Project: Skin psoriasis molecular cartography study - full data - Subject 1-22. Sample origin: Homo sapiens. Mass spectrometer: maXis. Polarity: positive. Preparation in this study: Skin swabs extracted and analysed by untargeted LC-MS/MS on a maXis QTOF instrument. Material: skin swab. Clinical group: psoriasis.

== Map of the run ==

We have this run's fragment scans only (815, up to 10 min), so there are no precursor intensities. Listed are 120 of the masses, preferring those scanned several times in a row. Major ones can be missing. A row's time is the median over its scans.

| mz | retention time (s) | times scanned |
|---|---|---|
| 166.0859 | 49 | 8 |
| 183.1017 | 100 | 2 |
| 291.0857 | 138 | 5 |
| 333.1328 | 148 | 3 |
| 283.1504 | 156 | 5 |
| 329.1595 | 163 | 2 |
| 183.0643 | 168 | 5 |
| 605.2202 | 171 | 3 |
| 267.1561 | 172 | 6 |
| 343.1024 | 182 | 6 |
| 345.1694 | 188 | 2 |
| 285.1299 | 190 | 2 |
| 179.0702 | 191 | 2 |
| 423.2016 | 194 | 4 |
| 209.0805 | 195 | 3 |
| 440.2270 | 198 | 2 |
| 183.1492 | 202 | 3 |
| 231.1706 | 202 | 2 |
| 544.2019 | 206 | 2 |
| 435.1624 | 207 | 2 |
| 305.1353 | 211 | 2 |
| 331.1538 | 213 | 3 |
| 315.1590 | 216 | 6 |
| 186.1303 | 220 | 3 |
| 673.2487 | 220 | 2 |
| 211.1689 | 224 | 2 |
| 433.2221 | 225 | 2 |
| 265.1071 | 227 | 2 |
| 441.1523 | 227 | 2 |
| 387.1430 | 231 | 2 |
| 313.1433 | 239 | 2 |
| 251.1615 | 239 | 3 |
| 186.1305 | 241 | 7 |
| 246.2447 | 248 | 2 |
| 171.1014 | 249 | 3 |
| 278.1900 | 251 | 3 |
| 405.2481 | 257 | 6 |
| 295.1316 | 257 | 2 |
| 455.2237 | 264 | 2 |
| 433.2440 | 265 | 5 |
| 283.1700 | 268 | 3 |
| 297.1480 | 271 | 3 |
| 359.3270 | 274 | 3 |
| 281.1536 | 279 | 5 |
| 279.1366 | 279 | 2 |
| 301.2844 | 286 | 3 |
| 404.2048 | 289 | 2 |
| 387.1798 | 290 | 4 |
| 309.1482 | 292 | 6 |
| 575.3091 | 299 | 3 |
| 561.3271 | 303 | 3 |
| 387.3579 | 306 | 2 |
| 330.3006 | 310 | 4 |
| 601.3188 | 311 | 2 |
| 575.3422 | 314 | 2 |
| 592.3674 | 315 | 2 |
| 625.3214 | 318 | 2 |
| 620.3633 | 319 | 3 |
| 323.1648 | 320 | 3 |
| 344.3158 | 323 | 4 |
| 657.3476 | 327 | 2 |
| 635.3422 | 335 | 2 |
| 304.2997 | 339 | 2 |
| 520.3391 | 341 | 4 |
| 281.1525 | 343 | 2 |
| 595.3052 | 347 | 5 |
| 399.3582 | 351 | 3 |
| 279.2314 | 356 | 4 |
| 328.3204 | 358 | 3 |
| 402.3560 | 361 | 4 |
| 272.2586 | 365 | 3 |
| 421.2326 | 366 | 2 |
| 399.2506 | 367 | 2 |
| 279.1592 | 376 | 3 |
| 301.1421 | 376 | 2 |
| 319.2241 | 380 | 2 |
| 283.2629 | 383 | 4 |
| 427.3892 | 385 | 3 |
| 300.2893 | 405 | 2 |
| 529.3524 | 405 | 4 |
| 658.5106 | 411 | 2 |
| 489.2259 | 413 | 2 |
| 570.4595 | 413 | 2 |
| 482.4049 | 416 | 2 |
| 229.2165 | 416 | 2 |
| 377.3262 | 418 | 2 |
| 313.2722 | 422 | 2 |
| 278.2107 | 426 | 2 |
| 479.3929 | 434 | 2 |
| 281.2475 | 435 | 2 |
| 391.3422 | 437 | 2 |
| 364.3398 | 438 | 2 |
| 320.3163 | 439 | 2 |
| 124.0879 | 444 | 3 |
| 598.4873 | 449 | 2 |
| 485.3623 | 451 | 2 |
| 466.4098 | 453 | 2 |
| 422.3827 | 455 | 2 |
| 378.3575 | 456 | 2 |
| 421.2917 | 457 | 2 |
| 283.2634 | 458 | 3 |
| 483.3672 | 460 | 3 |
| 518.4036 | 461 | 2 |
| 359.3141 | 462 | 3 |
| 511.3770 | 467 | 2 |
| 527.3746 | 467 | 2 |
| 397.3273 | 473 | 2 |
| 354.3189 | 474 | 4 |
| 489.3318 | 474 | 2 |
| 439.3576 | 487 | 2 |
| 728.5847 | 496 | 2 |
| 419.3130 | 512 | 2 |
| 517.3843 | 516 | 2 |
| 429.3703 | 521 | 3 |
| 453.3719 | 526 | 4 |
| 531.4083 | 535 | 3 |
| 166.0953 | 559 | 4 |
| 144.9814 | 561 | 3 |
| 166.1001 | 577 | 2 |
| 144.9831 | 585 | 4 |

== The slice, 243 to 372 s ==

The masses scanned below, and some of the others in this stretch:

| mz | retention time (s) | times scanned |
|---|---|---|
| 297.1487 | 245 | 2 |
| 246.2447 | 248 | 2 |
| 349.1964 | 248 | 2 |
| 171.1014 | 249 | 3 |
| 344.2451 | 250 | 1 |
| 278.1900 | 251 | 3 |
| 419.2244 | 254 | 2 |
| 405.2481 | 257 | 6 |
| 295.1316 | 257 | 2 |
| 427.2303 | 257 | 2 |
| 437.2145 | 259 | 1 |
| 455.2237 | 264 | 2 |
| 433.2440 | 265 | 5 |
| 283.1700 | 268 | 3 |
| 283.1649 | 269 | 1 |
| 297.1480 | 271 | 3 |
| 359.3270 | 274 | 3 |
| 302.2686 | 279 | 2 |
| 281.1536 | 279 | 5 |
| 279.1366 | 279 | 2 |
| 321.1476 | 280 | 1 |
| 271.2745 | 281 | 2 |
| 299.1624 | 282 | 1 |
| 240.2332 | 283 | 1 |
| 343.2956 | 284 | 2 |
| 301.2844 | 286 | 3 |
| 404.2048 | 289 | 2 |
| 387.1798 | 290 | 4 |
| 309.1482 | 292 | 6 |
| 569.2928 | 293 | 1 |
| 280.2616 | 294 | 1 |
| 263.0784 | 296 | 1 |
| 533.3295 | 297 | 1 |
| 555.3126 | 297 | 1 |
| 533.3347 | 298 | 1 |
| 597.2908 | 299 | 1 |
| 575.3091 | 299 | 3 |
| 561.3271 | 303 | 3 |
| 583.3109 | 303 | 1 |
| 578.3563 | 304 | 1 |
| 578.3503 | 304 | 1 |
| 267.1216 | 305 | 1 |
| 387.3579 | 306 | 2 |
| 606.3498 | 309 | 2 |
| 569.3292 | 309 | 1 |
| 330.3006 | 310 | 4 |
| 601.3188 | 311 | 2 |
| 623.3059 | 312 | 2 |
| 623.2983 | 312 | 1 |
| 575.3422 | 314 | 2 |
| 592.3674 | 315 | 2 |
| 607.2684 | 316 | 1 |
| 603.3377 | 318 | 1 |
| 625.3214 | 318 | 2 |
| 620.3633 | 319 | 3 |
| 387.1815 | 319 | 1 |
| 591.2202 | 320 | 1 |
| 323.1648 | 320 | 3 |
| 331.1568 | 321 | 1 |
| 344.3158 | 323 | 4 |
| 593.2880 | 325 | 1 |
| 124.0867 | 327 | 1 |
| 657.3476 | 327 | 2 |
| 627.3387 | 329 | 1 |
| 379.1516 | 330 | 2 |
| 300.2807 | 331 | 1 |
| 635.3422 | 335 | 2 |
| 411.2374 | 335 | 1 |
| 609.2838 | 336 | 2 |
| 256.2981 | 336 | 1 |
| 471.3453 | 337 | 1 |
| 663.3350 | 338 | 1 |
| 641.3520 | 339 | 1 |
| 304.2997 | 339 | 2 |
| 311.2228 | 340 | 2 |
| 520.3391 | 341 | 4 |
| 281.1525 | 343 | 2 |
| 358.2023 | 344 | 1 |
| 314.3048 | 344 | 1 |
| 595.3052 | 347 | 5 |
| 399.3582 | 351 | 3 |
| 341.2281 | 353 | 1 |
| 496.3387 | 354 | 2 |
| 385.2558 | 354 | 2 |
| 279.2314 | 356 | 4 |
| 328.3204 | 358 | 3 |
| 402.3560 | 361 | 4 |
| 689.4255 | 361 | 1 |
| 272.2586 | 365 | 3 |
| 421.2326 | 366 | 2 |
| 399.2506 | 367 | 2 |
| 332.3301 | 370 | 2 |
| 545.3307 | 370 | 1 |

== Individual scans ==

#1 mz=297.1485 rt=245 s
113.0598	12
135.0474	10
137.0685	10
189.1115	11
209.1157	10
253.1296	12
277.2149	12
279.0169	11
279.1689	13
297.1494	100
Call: The ion is C19H21O3+. A better scan would help confirm this.

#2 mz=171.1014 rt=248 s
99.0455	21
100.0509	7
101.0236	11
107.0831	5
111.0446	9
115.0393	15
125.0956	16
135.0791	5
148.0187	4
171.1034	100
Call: Precursor loses CH2O2 to 125.0956, C4H8 to 115.0393. By mass alone: 115.0393 C5H7O3+, 111.0446 C6H7O2+, 101.0236 C4H5O3+. Formula: undetermined. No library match.

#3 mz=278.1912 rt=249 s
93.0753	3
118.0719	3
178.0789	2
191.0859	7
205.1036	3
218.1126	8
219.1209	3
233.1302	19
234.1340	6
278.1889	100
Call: The ion is C20H24N+. A better scan would help confirm this.

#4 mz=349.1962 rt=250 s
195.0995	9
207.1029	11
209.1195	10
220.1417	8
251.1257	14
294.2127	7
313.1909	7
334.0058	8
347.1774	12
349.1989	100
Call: Ion formula probably C18H30NaO5+. Another ion of the same compound would help confirm this.

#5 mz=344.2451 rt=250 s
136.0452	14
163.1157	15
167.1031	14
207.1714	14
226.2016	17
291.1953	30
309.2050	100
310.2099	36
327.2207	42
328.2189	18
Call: Ion formula probably C18H34NO5+. A better scan would help confirm this.

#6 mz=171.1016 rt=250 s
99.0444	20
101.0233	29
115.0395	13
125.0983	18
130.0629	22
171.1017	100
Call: Likely formula C9H14O3 ([M+H]+, ion C9H15O3+).
Peak formulas, by exact mass: m/z 99.0444 C5H7O2+ (loss of C4H8O); m/z 101.0233 C4H5O3+ (loss of C5H10); m/z 115.0395 C5H7O3+ (loss of C4H8); m/z 171.1017 C9H15O3+ precursor
Ranked candidates for C9H14O3 [M+H]+: 4-pentoxy-2H-furan-5-one, CCCCCOC1=CCOC1=O (0.14); 3-pentoxy-3H-furan-2-one, CCCCCOC1C=COC1=O (0.05); 3-pentoxy-2H-furan-5-one, CCCCCOC1=CC(=O)OC1 (0.04); other (0.77)

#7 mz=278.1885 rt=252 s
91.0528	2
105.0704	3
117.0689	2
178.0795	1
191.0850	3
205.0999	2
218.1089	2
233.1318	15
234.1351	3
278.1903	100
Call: The ion is C20H24N+. Likely class: Dibenzocycloheptenes.
Peak formulas, by exact mass: m/z 105.0704 C8H9+; m/z 117.0689 C9H9+; m/z 191.0850 C15H11+ (loss of C5H13N); m/z 205.0999 C16H13+ (loss of C4H11N); m/z 218.1089 C17H14+•; m/z 233.1318 C18H17+ (loss of C2H7N); m/z 278.1903 C20H24N+ precursor

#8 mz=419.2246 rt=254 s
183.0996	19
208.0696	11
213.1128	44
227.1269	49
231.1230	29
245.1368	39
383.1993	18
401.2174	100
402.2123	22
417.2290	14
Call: Ion formula probably C20H35O9+.
Peak formulas, by exact mass: m/z 213.1128 C11H17O4+; m/z 227.1269 C12H19O4+; m/z 231.1230 C11H19O5+; m/z 245.1368 C12H21O5+; m/z 401.2174 C20H33O8+ (loss of H2O)

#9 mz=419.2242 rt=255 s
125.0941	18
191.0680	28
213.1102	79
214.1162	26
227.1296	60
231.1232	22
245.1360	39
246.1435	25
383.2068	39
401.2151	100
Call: Ion formula probably C20H35O9+. A better scan would help confirm this.

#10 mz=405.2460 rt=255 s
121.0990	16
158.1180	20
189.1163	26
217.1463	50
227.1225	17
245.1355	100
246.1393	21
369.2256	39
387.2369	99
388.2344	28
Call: Ion formula probably C21H35F2O5+. A better scan would help confirm this. Much of the strong signal is not assigned to this ion.

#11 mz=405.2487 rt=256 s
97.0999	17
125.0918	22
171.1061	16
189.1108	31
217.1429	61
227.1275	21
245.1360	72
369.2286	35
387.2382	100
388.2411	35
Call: Ion formula probably C20H37O8+.
Peak formulas, by exact mass: m/z 97.0999 C7H13+; m/z 189.1108 C9H17O4+; m/z 217.1429 C11H21O4+; m/z 227.1275 C12H19O4+; m/z 369.2286 C20H33O6+ (loss of 2 H2O); m/z 387.2382 C20H35O7+ (loss of H2O)

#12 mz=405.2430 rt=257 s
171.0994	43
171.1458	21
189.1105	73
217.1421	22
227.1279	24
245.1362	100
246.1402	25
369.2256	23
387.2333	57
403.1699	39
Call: Likely formula C21H34F2O5 ([M+H]+, ion C21H35F2O5+). A better scan would help confirm this.
Peak formulas, by exact mass: m/z 189.1105 C9H17O4+; m/z 217.1421 C11H21O4+; m/z 369.2256 C21H31F2O3+ (loss of 2 H2O); m/z 387.2333 C21H33F2O4+ (loss of H2O)
Ranked candidates for C21H34F2O5 [M+H]+: cobiprostone, CCC(C)CC(F)(F)C1(O)CCC2C(CC(=O)C2CCCCCCC(=O)O)O1 (0.34); other (0.66)

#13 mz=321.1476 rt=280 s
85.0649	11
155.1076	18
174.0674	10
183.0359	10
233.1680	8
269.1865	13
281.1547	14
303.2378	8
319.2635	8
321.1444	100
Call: Ion formula probably C19H22NaO3+. Another ion of the same compound would help confirm this.

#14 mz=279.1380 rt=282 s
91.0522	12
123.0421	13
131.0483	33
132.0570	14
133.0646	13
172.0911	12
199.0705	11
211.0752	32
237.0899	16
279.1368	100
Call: Ion formula probably C19H19O2+.
Peak formulas, by exact mass: m/z 131.0483 C9H7O+; m/z 132.0570 C9H8O+•; m/z 133.0646 C9H9O+; m/z 211.0752 C14H11O2+ (loss of C5H8); m/z 237.0899 C16H13O2+ (loss of C3H6); m/z 279.1368 C19H19O2+ precursor

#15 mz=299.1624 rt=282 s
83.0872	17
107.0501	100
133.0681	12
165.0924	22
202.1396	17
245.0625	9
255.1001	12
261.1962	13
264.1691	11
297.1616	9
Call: Ion formula probably C19H23O3+.
Peak formulas, by exact mass: m/z 107.0501 C7H7O+; m/z 255.1001 C16H15O3+ (loss of C3H8)
Ranked candidates for C19H22O3 [M+H]+: 1,7-bis(4-hydroxyphenyl)heptan-3-one, O=C(CCCCc1ccc(O)cc1)CCc1ccc(O)cc1 (0.11); other (0.89)

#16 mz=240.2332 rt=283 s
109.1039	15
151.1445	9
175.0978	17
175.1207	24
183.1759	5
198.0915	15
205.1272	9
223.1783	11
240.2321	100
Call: Ion formula probably C15H30NO+. A better scan would help confirm this.

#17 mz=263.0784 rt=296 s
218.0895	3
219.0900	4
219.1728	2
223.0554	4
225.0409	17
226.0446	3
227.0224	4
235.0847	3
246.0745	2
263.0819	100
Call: Reads as siloxane background ion. A better scan would help confirm this.

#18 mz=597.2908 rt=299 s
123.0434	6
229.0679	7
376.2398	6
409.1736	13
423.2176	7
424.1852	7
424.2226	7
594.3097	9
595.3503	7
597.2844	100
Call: Ion formula probably C28H46NaO12+. Another ion of the same compound would help confirm this.

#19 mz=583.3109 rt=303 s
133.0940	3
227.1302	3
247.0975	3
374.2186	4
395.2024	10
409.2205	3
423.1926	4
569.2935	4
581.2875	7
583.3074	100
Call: Ion formula probably C28H48NaO11+.
Peak formulas, by exact mass: m/z 247.0975 C14H15O4+; m/z 395.2024 C19H32NaO7+; m/z 569.2935 C27H46NaO11+ (loss of CH2); m/z 583.3074 C28H48NaO11+ precursor

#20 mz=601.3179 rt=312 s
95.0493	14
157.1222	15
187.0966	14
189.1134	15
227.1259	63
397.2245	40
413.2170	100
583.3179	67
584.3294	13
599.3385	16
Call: Ion formula probably C30H49O12+. Another ion of the same compound would help confirm this.
Peak formulas, by exact mass: m/z 95.0493 C6H7O+; m/z 157.1222 C9H17O2+; m/z 187.0966 C9H15O4+; m/z 189.1134 C9H17O4+; m/z 227.1259 C12H19O4+; m/z 397.2245 C21H33O7+; m/z 413.2170 C21H33O8+

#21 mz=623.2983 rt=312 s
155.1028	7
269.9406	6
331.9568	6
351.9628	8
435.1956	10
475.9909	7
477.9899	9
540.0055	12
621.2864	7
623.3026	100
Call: Ion formula probably C30H48NaO12+. A better scan would help confirm this.

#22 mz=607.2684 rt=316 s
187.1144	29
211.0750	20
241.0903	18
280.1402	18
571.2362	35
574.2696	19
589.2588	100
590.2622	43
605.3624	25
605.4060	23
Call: Precursor loses H2O to 589.2588. Formula: undetermined. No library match.

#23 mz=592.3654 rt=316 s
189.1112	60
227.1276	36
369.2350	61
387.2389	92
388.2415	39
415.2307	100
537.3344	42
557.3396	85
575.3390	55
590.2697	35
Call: Ion formula probably C29H54NO11+. A better scan would help confirm this.
Peak formulas, by exact mass: m/z 189.1112 C9H17O4+; m/z 227.1276 C12H19O4+; m/z 387.2389 C20H35O7+; m/z 415.2307 C21H35O8+; m/z 575.3390 C29H51O11+ (loss of NH3)

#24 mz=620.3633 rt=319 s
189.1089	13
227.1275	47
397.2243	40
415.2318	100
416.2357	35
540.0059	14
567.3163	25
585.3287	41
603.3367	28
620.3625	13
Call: Ion formula probably C30H54NO12+.
Peak formulas, by exact mass: m/z 227.1275 C12H19O4+; m/z 397.2243 C21H33O7+; m/z 415.2318 C21H35O8+; m/z 567.3163 C30H47O10+ (loss of 2 H2O + NH3); m/z 585.3287 C30H49O11+ (loss of H2O + NH3); m/z 603.3367 C30H51O12+ (loss of NH3); m/z 620.3625 C30H54NO12+ precursor

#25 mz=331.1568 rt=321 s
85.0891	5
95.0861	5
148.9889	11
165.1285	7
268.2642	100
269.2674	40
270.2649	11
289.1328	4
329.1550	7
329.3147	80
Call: Ion formula probably C14H28NaO5S+. Another ion of the same compound would help confirm this. Much of the strong signal is not assigned to this ion.

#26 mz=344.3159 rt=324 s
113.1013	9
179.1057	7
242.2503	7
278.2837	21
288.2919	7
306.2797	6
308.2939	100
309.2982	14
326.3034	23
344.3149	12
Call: Likely formula C20H41NO3 ([M+H]+, ion C20H42NO3+).
Peak formulas, by exact mass: m/z 278.2837 C19H36N+; m/z 308.2939 C20H38NO+ (loss of 2 H2O); m/z 326.3034 C20H40NO2+ (loss of H2O); m/z 344.3149 C20H42NO3+ precursor

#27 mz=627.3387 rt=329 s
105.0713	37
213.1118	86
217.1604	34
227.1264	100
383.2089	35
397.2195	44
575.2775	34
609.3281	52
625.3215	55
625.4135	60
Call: Precursor loses H2O to 609.3281. Formula: undetermined. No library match.

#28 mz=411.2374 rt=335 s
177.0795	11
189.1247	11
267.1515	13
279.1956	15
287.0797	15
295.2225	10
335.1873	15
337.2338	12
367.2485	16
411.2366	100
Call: Precursor loses CO2 to 367.2485, C5H8O4 to 279.1956. Formula: undetermined. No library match.

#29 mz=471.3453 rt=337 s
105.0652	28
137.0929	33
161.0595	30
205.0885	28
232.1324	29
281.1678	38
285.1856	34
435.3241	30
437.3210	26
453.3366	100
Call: Precursor loses H2O to 453.3366, 2 H2O to 435.3241. By mass alone: 105.0652 C3H9N2O2+. Formula: undetermined. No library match.

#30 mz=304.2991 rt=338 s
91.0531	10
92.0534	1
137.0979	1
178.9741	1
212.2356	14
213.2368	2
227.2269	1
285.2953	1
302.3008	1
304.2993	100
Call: Benzododecinium, CCCCCCCCCCCC[N+](C)(C)Cc1ccccc1 or a close isomer (C21H38N, [M]+). Likely class: Benzene and substituted derivatives.
Peak formulas, by exact mass: m/z 91.0531 C7H7+; m/z 212.2356 C14H30N+ (loss of C7H8); m/z 304.2993 C21H38N+ precursor

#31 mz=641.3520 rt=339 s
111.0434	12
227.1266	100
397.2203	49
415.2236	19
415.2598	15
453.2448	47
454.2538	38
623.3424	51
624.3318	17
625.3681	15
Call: Precursor loses H2O to 623.3424. Formula: undetermined. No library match.

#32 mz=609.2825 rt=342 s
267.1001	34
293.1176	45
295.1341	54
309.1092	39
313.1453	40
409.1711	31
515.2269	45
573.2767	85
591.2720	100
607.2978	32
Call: Precursor loses H2O to 591.2720. Ranked ion formulas (unconfirmed): C30H45N2O9S+, score 0.18. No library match.

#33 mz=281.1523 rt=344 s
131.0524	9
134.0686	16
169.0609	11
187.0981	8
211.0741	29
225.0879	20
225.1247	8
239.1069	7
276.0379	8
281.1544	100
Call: Likely formula C19H20O2 ([M+H]+, ion C19H21O2+).

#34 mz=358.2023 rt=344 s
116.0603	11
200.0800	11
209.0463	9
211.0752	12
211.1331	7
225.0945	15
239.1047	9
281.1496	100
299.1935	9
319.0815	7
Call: Ion formula probably C21H28NO4+. Much of the strong signal is not assigned to this ion.

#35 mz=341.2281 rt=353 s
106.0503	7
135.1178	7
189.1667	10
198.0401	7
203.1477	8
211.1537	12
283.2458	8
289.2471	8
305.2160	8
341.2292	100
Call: The ion is C17H34NaO5+. Another ion of the same compound would help confirm this.

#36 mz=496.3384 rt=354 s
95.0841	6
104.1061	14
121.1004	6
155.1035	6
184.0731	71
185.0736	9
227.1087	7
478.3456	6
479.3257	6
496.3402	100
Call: The ion is C24H51NO7P+. Likely class: Glycerophospholipids.
Peak formulas, by exact mass: m/z 104.1061 C5H14NO+; m/z 121.1004 C9H13+; m/z 184.0731 C5H15NO4P+; m/z 496.3402 C24H51NO7P+ precursor

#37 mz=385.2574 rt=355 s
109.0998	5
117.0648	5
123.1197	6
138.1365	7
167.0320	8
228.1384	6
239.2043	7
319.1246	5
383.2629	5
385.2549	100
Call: Ion formula probably C19H38NaO6+. Another ion of the same compound would help confirm this.

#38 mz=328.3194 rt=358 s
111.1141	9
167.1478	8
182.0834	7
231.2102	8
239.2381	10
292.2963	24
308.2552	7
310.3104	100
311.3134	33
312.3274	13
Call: Likely formula C20H41NO2 ([M+H]+, ion C20H42NO2+).
Peak formulas, by exact mass: m/z 239.2381 C16H31O+ (loss of C4H11NO); m/z 310.3104 C20H40NO+ (loss of H2O)

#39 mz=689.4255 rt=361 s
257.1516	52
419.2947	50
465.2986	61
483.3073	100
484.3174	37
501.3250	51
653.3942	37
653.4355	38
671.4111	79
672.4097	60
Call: Precursor loses H2O to 671.4111. Formula: undetermined. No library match.

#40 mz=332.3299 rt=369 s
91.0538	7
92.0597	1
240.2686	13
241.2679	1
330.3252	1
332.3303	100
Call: Benzyl-dimethyl-tetradecylammonium, CCCCCCCCCCCCCC[N+](C)(C)Cc1ccccc1 or a close isomer (C23H42N, [M]+). Likely class: Benzene and substituted derivatives.
Peak formulas, by exact mass: m/z 91.0538 C7H7+; m/z 240.2686 C16H34N+ (loss of C7H8)

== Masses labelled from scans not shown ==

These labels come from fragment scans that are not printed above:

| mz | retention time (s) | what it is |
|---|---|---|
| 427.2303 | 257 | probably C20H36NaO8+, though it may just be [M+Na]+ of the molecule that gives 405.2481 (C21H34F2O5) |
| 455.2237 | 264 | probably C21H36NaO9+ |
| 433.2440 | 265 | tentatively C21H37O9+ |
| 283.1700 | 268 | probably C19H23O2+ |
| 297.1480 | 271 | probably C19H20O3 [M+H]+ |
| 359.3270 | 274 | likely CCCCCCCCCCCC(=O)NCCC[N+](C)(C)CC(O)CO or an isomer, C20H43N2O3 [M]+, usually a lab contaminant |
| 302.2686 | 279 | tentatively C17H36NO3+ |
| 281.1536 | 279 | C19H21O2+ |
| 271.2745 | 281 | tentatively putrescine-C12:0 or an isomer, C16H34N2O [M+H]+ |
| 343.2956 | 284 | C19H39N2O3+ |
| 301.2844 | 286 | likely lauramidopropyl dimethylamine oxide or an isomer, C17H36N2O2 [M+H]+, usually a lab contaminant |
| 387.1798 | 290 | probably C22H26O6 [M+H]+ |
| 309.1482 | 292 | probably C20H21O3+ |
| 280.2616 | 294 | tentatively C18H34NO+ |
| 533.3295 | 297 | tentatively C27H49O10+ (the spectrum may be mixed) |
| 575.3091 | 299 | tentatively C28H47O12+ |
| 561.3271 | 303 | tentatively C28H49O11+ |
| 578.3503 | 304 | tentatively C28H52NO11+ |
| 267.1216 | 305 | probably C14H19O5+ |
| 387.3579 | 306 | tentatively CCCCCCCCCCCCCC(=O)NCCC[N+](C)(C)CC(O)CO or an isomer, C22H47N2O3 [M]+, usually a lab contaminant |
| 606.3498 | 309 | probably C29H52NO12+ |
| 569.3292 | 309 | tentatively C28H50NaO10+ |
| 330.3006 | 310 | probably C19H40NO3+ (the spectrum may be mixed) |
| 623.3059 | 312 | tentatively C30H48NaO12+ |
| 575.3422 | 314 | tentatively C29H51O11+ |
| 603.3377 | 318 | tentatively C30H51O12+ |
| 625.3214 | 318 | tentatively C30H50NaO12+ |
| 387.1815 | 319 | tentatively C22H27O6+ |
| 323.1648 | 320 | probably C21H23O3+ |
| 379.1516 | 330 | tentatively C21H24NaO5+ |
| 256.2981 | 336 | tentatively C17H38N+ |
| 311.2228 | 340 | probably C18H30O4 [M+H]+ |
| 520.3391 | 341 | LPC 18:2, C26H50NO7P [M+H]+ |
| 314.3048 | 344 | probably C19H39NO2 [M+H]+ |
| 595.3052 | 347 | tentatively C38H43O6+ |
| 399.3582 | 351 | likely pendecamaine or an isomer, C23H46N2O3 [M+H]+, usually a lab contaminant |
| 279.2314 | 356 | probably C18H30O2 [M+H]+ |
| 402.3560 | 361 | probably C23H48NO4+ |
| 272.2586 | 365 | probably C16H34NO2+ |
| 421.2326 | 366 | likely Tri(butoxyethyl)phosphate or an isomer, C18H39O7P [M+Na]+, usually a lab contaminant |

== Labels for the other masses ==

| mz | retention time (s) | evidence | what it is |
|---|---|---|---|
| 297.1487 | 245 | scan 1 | probably C19H21O3+ |
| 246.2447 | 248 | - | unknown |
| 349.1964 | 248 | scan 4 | tentatively C18H30NaO5+ |
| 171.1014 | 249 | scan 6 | probably C9H14O3 [M+H]+ |
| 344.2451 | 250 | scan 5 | tentatively C18H34NO5+ |
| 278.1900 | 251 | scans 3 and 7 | probably C20H24N+ |
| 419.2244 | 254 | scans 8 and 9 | tentatively C20H35O9+ |
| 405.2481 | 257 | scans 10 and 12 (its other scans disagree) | probably C21H34F2O5 [M+H]+ |
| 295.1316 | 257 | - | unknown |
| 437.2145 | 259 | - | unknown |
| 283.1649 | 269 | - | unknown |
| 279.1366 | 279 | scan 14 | tentatively C19H19O2+ |
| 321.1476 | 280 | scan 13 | tentatively C19H22NaO3+ |
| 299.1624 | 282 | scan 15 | tentatively C19H23O3+ |
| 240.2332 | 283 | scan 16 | tentatively C15H30NO+ |
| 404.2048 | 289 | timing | probably [M+NH4]+ of the molecule that gives 387.1798 (C22H26O6) |
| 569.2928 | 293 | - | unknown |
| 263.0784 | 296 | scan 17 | probably a siloxane background ion |
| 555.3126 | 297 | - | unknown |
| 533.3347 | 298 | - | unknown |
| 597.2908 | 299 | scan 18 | tentatively C28H46NaO12+ |
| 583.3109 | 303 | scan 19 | tentatively C28H48NaO11+ |
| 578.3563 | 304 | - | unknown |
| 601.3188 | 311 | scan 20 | tentatively C30H49O12+ |
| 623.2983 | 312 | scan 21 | tentatively C30H48NaO12+ |
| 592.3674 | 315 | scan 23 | tentatively C29H54NO11+ |
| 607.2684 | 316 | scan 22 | unknown |
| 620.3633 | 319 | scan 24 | tentatively C30H54NO12+ |
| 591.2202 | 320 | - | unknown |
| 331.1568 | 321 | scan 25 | tentatively C14H28NaO5S+ (the spectrum may be mixed) |
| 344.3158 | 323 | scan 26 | probably C20H41NO3 [M+H]+ |
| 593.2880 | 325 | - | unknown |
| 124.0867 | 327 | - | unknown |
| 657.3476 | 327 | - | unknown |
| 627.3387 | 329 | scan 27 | unknown |
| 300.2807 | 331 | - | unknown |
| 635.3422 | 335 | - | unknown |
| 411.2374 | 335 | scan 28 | unknown |
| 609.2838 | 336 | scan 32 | unknown |
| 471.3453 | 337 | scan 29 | unknown |
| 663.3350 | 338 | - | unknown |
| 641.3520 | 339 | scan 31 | unknown |
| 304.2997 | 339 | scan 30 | Benzododecinium or an isomer, C21H38N [M]+, usually a lab contaminant |
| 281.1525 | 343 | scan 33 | probably C19H20O2 [M+H]+ |
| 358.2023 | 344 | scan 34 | tentatively C21H28NO4+ (the spectrum may be mixed) |
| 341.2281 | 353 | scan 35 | probably C17H34NaO5+ |
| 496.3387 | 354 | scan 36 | C24H51NO7P+ |
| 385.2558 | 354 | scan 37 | tentatively C19H38NaO6+ |
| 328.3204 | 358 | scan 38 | probably C20H41NO2 [M+H]+ |
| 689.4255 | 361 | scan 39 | unknown |
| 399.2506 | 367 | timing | probably [M+H]+ of the molecule that gives 421.2326 (likely Tri(butoxyethyl)phosphate or an isomer), usually a lab contaminant |
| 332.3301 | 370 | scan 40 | Benzyl-dimethyl-tetradecylammonium or an isomer, C23H42N [M]+, usually a lab contaminant |
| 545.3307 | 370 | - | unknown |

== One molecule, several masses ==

- At 290 s, 2 masses probably come from one molecule, C22H26O6: 387.1798 [M+H]+ and 404.2048 [M+NH4]+.
- At 366 s, 2 masses probably come from one molecule, likely Tri(butoxyethyl)phosphate or an isomer (C18H39O7P), usually a lab contaminant: 421.2326 [M+Na]+ and 399.2506 [M+H]+.